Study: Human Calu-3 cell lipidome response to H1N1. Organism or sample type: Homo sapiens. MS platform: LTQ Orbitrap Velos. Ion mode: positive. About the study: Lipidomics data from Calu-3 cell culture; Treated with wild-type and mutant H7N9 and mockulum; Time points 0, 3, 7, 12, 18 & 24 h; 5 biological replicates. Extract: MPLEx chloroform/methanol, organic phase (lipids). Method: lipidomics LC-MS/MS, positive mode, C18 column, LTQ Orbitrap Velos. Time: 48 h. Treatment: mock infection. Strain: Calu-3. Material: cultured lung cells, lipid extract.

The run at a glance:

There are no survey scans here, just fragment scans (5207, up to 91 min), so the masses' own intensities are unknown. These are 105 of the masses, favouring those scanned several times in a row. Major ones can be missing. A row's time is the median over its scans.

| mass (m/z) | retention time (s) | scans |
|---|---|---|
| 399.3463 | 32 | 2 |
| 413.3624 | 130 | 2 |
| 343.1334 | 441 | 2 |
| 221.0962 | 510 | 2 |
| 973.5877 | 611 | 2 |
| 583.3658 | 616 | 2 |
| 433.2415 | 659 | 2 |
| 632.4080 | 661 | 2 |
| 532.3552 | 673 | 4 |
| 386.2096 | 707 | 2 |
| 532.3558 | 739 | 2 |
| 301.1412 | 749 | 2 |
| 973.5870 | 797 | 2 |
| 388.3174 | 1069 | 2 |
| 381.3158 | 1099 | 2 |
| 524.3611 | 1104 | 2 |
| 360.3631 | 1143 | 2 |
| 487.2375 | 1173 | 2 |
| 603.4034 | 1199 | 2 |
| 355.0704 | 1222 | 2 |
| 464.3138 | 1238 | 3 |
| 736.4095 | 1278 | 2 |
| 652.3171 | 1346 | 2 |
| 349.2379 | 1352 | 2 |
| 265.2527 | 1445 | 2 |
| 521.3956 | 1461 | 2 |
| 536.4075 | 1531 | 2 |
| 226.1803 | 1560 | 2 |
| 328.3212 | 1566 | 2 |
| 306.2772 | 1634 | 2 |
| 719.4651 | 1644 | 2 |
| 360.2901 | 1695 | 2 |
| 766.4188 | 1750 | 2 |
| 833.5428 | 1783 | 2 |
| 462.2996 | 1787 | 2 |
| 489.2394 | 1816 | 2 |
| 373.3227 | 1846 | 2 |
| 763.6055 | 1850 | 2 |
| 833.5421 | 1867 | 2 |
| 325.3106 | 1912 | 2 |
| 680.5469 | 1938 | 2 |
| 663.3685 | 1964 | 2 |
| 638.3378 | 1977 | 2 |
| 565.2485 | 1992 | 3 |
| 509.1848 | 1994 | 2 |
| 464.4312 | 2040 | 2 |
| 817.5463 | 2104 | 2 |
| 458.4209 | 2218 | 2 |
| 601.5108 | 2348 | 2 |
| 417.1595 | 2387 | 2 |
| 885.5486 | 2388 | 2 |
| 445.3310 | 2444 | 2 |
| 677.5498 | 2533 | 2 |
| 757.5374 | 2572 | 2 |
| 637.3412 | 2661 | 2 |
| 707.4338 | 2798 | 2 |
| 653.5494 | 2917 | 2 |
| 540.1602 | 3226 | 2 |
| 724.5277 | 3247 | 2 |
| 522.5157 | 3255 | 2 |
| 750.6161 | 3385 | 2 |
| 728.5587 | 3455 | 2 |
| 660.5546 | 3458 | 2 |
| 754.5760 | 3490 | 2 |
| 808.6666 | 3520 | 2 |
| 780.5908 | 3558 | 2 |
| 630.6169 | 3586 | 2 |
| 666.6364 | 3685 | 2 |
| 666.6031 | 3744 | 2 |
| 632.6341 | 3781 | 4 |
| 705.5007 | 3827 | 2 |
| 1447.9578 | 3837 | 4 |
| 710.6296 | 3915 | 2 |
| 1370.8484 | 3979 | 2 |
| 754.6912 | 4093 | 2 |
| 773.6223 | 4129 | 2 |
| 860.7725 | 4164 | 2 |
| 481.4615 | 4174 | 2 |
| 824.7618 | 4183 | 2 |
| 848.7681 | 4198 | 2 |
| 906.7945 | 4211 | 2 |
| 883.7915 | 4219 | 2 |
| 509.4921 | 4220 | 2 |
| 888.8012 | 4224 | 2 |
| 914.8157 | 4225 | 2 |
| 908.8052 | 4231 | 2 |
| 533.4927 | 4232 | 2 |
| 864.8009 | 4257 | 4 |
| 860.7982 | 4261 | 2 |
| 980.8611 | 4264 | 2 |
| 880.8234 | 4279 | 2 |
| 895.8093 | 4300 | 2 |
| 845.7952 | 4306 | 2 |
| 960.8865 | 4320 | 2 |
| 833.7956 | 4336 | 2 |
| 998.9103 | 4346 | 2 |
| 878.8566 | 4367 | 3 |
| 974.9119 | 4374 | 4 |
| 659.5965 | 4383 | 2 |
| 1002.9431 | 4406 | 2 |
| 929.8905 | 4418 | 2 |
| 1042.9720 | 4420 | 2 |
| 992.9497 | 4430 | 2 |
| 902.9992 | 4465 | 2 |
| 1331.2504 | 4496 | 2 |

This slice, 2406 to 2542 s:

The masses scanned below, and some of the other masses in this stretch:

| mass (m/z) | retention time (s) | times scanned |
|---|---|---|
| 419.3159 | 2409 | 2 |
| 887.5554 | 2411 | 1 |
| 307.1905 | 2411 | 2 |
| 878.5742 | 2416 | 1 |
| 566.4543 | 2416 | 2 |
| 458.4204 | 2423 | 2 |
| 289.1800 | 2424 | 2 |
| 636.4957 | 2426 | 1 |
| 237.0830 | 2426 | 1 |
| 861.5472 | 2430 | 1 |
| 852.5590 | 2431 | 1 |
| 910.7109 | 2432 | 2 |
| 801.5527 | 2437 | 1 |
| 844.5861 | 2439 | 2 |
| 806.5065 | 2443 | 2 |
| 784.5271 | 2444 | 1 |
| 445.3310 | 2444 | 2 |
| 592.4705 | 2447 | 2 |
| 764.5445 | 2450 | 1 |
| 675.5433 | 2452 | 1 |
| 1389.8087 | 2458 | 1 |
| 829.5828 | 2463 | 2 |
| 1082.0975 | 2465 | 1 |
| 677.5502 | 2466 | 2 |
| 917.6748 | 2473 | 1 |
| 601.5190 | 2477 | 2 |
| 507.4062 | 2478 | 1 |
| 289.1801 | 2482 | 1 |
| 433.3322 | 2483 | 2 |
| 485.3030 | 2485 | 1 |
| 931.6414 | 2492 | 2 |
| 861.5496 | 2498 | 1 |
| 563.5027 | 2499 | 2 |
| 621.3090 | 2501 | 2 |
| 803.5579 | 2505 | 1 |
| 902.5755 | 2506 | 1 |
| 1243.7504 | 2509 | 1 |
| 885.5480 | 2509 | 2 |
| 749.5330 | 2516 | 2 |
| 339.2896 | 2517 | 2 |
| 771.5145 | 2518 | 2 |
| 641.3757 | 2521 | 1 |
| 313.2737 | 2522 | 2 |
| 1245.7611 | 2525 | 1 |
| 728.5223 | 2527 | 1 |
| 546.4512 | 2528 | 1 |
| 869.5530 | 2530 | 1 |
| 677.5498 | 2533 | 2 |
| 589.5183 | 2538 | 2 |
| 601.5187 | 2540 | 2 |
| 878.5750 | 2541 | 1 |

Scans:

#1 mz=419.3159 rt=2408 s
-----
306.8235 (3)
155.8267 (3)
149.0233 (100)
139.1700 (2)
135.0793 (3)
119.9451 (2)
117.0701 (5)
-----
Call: Ion C26H43O4+, likely [M+H]+ of C26H42O4; structure open. Estimated probability 0.70.
Peak formulas, by exact mass: 117.0701 C9H9+ | 149.0233 C8H5O3+

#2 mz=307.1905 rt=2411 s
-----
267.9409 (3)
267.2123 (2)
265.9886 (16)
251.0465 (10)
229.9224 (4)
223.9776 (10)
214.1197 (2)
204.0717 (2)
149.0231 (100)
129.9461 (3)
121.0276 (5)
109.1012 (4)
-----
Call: Ion C18H27O4+, likely [M+H]+ of C18H26O4; structure open. Estimated probability 0.91. Likely class: Benzene and substituted derivatives. A better scan would help confirm this.
Candidates for C18H26O4 [M+H]+, with the chance of each: Dipentyl phthalate, CCCCCOC(=O)c1ccccc1C(=O)OCCCCC, p=0.25 | Decyl hydrogen phthalate, CCCCCCCCCCOC(=O)c1ccccc1C(=O)O, p=0.04 | Monoisodecyl phthalate, CC(C)CCCCCCCOC(=O)c1ccccc1C(=O)O, p=0.03 | 1-O-butyl 2-O-hexyl benzene-1,2-dicarboxylate, CCCCCCOC(=O)c1ccccc1C(=O)OCCCC, p=0.03 | other, p=0.65
Peak formulas, by exact mass: 121.0276 C7H5O2+ | 149.0231 C8H5O3+

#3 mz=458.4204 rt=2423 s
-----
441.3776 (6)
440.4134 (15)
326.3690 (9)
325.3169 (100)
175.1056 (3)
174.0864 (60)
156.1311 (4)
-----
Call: The ion is C27H56NO4+. A better scan would help confirm this.

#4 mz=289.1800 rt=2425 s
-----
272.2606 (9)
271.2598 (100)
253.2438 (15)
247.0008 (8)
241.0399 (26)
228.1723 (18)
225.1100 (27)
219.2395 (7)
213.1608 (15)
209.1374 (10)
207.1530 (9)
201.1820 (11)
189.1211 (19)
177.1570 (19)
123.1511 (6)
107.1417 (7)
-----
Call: Best ion formula, uncertain: C18H25O3+. This ion alone may not settle the call.

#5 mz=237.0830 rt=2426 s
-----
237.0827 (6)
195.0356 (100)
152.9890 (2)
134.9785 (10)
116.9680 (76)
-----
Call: Likely inorganic or metal-containing ion. Estimated probability 0.93.

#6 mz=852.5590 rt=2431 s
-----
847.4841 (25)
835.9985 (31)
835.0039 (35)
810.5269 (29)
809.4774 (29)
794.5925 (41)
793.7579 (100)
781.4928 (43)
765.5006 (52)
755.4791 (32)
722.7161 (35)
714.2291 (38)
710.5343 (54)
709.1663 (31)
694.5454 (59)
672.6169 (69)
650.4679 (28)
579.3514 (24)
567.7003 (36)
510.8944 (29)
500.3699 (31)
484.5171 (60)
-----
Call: Best ion formula, uncertain: C43H83NO13P+. This ion alone may not settle the call.

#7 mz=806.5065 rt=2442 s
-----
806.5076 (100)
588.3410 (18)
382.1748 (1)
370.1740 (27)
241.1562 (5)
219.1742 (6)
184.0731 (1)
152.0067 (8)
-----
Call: [M+Na]+ of C48H69N3O6; a weak lead is CC(C)Cc1cc(Cn2c(=O)n(Cc3cc(CC(C)C)c(O)c(C(C)(C)C)c3)c(=O)n(Cc3cc(CC(C)C)c(O)c(C(C)(C)C)c3)c2=O)cc(C(C)(C)C)c1O or something close to it. Estimated probability 0.51.
Peak formulas, by exact mass: 152.0067 C3H3N3NaO3+ | 219.1742 C15H23O+ | 241.1562 C15H22NaO+ | 370.1740 C18H25N3NaO4+ | 806.5076 C48H69N3NaO6+ precursor

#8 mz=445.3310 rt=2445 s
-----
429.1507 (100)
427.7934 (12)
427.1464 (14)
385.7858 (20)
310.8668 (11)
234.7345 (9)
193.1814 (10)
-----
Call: Best ion formula, uncertain: C28H45O4+. A better scan would help confirm this.

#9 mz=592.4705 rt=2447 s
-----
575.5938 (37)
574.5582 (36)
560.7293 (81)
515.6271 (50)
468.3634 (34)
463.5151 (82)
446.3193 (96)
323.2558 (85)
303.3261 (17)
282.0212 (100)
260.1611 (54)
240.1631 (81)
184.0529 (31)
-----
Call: The ion is C32H67NO6P+. A better scan would help confirm this.

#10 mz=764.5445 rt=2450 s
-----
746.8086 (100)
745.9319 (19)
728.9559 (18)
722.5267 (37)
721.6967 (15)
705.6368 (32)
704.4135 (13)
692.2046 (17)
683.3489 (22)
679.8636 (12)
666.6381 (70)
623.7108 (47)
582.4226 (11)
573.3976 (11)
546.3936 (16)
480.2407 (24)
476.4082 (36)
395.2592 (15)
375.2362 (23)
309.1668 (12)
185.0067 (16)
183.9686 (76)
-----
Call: Best ion formula, uncertain: C40H79NO10P+. Some main peaks are unassigned, so the spectrum may be mixed.

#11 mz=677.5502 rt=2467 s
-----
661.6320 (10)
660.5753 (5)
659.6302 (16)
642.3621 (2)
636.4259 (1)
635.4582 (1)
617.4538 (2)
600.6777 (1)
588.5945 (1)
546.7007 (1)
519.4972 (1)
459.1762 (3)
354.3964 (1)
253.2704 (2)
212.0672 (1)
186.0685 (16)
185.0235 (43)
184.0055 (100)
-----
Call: Best ion formula, uncertain: C37H76N2O6P+. What was isolated is the M+2 isotope of that ion.

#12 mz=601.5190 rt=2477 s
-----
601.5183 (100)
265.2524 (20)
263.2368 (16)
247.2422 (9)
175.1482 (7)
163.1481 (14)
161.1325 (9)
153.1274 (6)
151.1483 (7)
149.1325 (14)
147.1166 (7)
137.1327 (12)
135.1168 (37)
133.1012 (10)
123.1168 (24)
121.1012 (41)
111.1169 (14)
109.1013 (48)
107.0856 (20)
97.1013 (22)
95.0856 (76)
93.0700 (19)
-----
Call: Ion C39H69O4+, likely [M+H-H2O]+ of C39H70O5; structure open. Estimated probability 0.83.
Peak formulas, by exact mass: 93.0700 C7H9+ | 95.0856 C7H11+ | 97.1013 C7H13+ | 107.0856 C8H11+ | 109.1013 C8H13+ | 111.1169 C8H15+ | 121.1012 C9H13+ | 123.1168 C9H15+ | 133.1012 C10H13+ | 135.1168 C10H15+ | 137.1327 C10H17+ | 147.1166 C11H15+ | 149.1325 C11H17+ | 151.1483 C11H19+ | 153.1274 C10H17O+ | 161.1325 C12H17+ | 163.1481 C12H19+ | 175.1482 C13H19+ | 247.2422 C18H31+ | 263.2368 C18H31O+ | 265.2524 C18H33O+ | 601.5183 C39H69O4+ precursor

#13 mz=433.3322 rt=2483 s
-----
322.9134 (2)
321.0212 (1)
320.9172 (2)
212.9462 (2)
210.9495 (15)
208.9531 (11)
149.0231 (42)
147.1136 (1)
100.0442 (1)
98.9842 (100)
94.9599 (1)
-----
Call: Best ion formula, uncertain: C27H45O4+. Some main peaks are unassigned, so the spectrum may be mixed.

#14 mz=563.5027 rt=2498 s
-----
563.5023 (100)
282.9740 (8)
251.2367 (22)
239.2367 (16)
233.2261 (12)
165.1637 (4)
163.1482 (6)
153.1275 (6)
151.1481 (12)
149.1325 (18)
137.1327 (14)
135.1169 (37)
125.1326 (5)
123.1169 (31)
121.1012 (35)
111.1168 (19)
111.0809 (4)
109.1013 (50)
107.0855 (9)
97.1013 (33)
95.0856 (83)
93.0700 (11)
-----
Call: Best ion formula, uncertain: C36H67O4+.
Peak formulas, by exact mass: 93.0700 C7H9+ | 95.0856 C7H11+ | 97.1013 C7H13+ | 107.0855 C8H11+ | 109.1013 C8H13+ | 111.0809 C7H11O+ | 111.1168 C8H15+ | 121.1012 C9H13+ | 123.1169 C9H15+ | 125.1326 C9H17+ | 135.1169 C10H15+ | 137.1327 C10H17+ | 149.1325 C11H17+ | 151.1481 C11H19+ | 153.1275 C10H17O+ | 163.1482 C12H19+ | 165.1637 C12H21+ | 233.2261 C17H29+ | 239.2367 C16H31O+ | 251.2367 C17H31O+ | 563.5023 C36H67O4+ precursor

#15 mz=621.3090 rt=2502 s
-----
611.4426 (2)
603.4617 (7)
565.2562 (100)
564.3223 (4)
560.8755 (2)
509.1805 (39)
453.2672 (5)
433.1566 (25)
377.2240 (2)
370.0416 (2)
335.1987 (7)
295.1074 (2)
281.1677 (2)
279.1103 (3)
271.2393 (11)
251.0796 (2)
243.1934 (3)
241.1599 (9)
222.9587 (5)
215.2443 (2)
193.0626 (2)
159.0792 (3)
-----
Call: The ion is C33H51O7P2+. A better scan would help confirm this.

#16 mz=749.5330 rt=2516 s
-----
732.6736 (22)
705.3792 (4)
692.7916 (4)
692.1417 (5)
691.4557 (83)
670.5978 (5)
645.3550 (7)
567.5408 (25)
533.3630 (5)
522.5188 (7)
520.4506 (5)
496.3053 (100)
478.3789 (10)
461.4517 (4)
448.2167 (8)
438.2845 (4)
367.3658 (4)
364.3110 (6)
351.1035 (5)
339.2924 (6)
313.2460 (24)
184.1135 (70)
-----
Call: Best ion formula, uncertain: C40H78O10P+. A better scan would help confirm this. Some main peaks are unassigned, so the spectrum may be mixed.

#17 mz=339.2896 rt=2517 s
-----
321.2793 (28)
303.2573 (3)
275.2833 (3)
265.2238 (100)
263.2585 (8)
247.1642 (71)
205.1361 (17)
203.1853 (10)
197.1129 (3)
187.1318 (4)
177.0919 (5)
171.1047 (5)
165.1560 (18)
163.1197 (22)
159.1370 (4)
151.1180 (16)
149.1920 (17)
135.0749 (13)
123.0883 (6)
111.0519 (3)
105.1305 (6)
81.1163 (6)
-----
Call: Best ion formula, uncertain: C21H39O3+.

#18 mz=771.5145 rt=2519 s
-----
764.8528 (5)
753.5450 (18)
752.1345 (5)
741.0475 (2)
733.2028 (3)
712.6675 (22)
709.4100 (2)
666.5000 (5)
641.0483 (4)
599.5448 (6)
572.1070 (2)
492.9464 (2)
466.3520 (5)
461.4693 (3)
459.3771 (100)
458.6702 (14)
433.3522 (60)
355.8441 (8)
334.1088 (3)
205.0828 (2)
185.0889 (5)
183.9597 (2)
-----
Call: Best ion formula, uncertain: C40H77NaO10P+. A better scan would help confirm this.

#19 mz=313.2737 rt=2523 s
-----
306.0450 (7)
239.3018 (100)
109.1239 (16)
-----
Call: The ion is C19H37O3+. A better scan would help confirm this.

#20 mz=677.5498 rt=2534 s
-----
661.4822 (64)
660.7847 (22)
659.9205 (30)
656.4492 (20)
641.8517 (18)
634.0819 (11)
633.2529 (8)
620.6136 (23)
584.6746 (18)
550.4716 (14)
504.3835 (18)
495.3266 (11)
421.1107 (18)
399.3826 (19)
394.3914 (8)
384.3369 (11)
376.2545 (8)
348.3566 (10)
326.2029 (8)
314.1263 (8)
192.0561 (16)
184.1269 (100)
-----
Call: Likely inorganic or metal-containing ion. A better scan would help confirm this. Estimated probability 0.76.

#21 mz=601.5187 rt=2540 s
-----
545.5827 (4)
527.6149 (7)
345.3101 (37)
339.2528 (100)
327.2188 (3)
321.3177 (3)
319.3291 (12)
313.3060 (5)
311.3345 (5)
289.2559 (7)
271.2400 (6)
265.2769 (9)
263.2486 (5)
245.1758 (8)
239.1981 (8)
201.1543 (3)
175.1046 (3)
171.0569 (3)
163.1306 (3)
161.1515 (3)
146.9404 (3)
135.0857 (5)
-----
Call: Best ion formula, uncertain: C39H69O4+. Estimated probability 0.58.
Candidates for C39H68O4 [M+H]+, with the chance of each: CCC=CCC=CCC=CCC=CCCCCCCCCCCCCC(=O)OC(CCCCCC)CCCCCC(=O)O, p=0.04 | CCC=CCC=CCC=CCC=CCCC(=O)OC(CCCCCCCCCCCCCC)CCCCCCCC(=O)O, p=0.03 | CCCCCC=CCC=CCC=CCC=CCCCCCC(=O)OC(CCCCCCCCCCCCCC)CC(=O)O, p=0.03 | other, p=0.90
Peak formulas, by exact mass: 245.1758 C13H25O4+ | 339.2528 C20H35O4+

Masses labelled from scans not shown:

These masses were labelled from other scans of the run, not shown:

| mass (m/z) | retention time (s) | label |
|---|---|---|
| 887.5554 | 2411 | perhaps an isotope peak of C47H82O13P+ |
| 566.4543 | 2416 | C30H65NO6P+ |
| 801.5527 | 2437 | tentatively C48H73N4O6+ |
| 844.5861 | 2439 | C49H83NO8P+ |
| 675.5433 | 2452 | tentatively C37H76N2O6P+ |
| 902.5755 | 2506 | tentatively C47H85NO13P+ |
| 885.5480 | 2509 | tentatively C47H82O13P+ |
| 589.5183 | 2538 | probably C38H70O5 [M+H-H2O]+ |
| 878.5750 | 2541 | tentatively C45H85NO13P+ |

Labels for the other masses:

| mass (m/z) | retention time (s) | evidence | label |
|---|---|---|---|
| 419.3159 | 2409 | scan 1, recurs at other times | probably C26H42O4 [M+H]+ (perhaps background, or a peak's tail) |
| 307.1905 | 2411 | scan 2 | probably C18H26O4 [M+H]+ |
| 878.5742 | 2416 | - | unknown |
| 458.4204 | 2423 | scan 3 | probably C27H56NO4+ |
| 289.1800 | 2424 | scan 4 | tentatively C18H25O3+ |
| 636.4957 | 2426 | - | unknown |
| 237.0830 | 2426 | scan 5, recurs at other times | probably an inorganic or metal-containing ion (perhaps background, or a peak's tail) |
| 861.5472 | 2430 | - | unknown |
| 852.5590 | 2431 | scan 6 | tentatively C43H83NO13P+ |
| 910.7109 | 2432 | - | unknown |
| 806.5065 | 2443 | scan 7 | tentatively CC(C)Cc1cc(Cn2c(=O)n(Cc3cc(CC(C)C)c(O)c(C(C)(C)C)c3)c(=O)n(Cc3cc(CC(C)C)c(O)c(C(C)(C)C)c3)c2=O)cc(C(C)(C)C)c1O or an isomer, C48H69N3O6 [M+Na]+, usually a lab contaminant |
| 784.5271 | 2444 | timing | probably [M+H]+ of the molecule that gives 806.5065 (C48H69N3O6), usually a lab contaminant |
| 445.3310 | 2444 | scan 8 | tentatively C28H45O4+ |
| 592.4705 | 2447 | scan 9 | probably C32H67NO6P+ |
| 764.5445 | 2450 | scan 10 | tentatively C40H79NO10P+ (the spectrum may be mixed) |
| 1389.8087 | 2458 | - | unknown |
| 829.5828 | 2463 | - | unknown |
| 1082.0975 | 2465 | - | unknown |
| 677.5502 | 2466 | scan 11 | perhaps an isotope peak of C37H76N2O6P+ |
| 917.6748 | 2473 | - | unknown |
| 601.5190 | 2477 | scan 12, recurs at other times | probably C39H70O5 [M+H-H2O]+ (perhaps background, or a peak's tail) |
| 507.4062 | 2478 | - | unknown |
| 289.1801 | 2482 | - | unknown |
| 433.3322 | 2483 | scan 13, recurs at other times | tentatively C27H45O4+ (the spectrum may be mixed) (perhaps background, or a peak's tail) |
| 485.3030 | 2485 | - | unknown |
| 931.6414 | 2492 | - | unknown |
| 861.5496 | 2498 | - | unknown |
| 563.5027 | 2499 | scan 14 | tentatively C36H67O4+ |
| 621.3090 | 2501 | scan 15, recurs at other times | probably C33H51O7P2+ (perhaps background, or a peak's tail) |
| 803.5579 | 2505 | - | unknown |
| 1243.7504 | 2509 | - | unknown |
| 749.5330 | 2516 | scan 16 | tentatively C40H78O10P+ (the spectrum may be mixed) |
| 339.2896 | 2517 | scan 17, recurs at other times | tentatively C21H39O3+ (perhaps background, or a peak's tail) |
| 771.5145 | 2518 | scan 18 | tentatively C40H77NaO10P+ |
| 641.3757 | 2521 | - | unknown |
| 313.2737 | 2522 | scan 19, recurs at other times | probably C19H37O3+ (perhaps background, or a peak's tail) |
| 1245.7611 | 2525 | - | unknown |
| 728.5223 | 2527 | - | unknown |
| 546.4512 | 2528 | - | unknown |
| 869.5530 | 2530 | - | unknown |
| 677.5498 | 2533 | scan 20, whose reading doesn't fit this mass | unknown |
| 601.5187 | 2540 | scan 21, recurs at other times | tentatively C39H69O4+ (perhaps background, or a peak's tail) |

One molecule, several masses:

- At 2443 s, 2 masses probably come from one molecule, tentatively CC(C)Cc1cc(Cn2c(=O)n(Cc3cc(CC(C)C)c(O)c(C(C)(C)C)c3)c(=O)n(Cc3cc(CC(C)C)c(O)c(C(C)(C)C)c3)c2=O)cc(C(C)(C)C)c1O or an isomer (C48H69N3O6), usually a lab contaminant: 806.5065 [M+Na]+ and 784.5271 [M+H]+.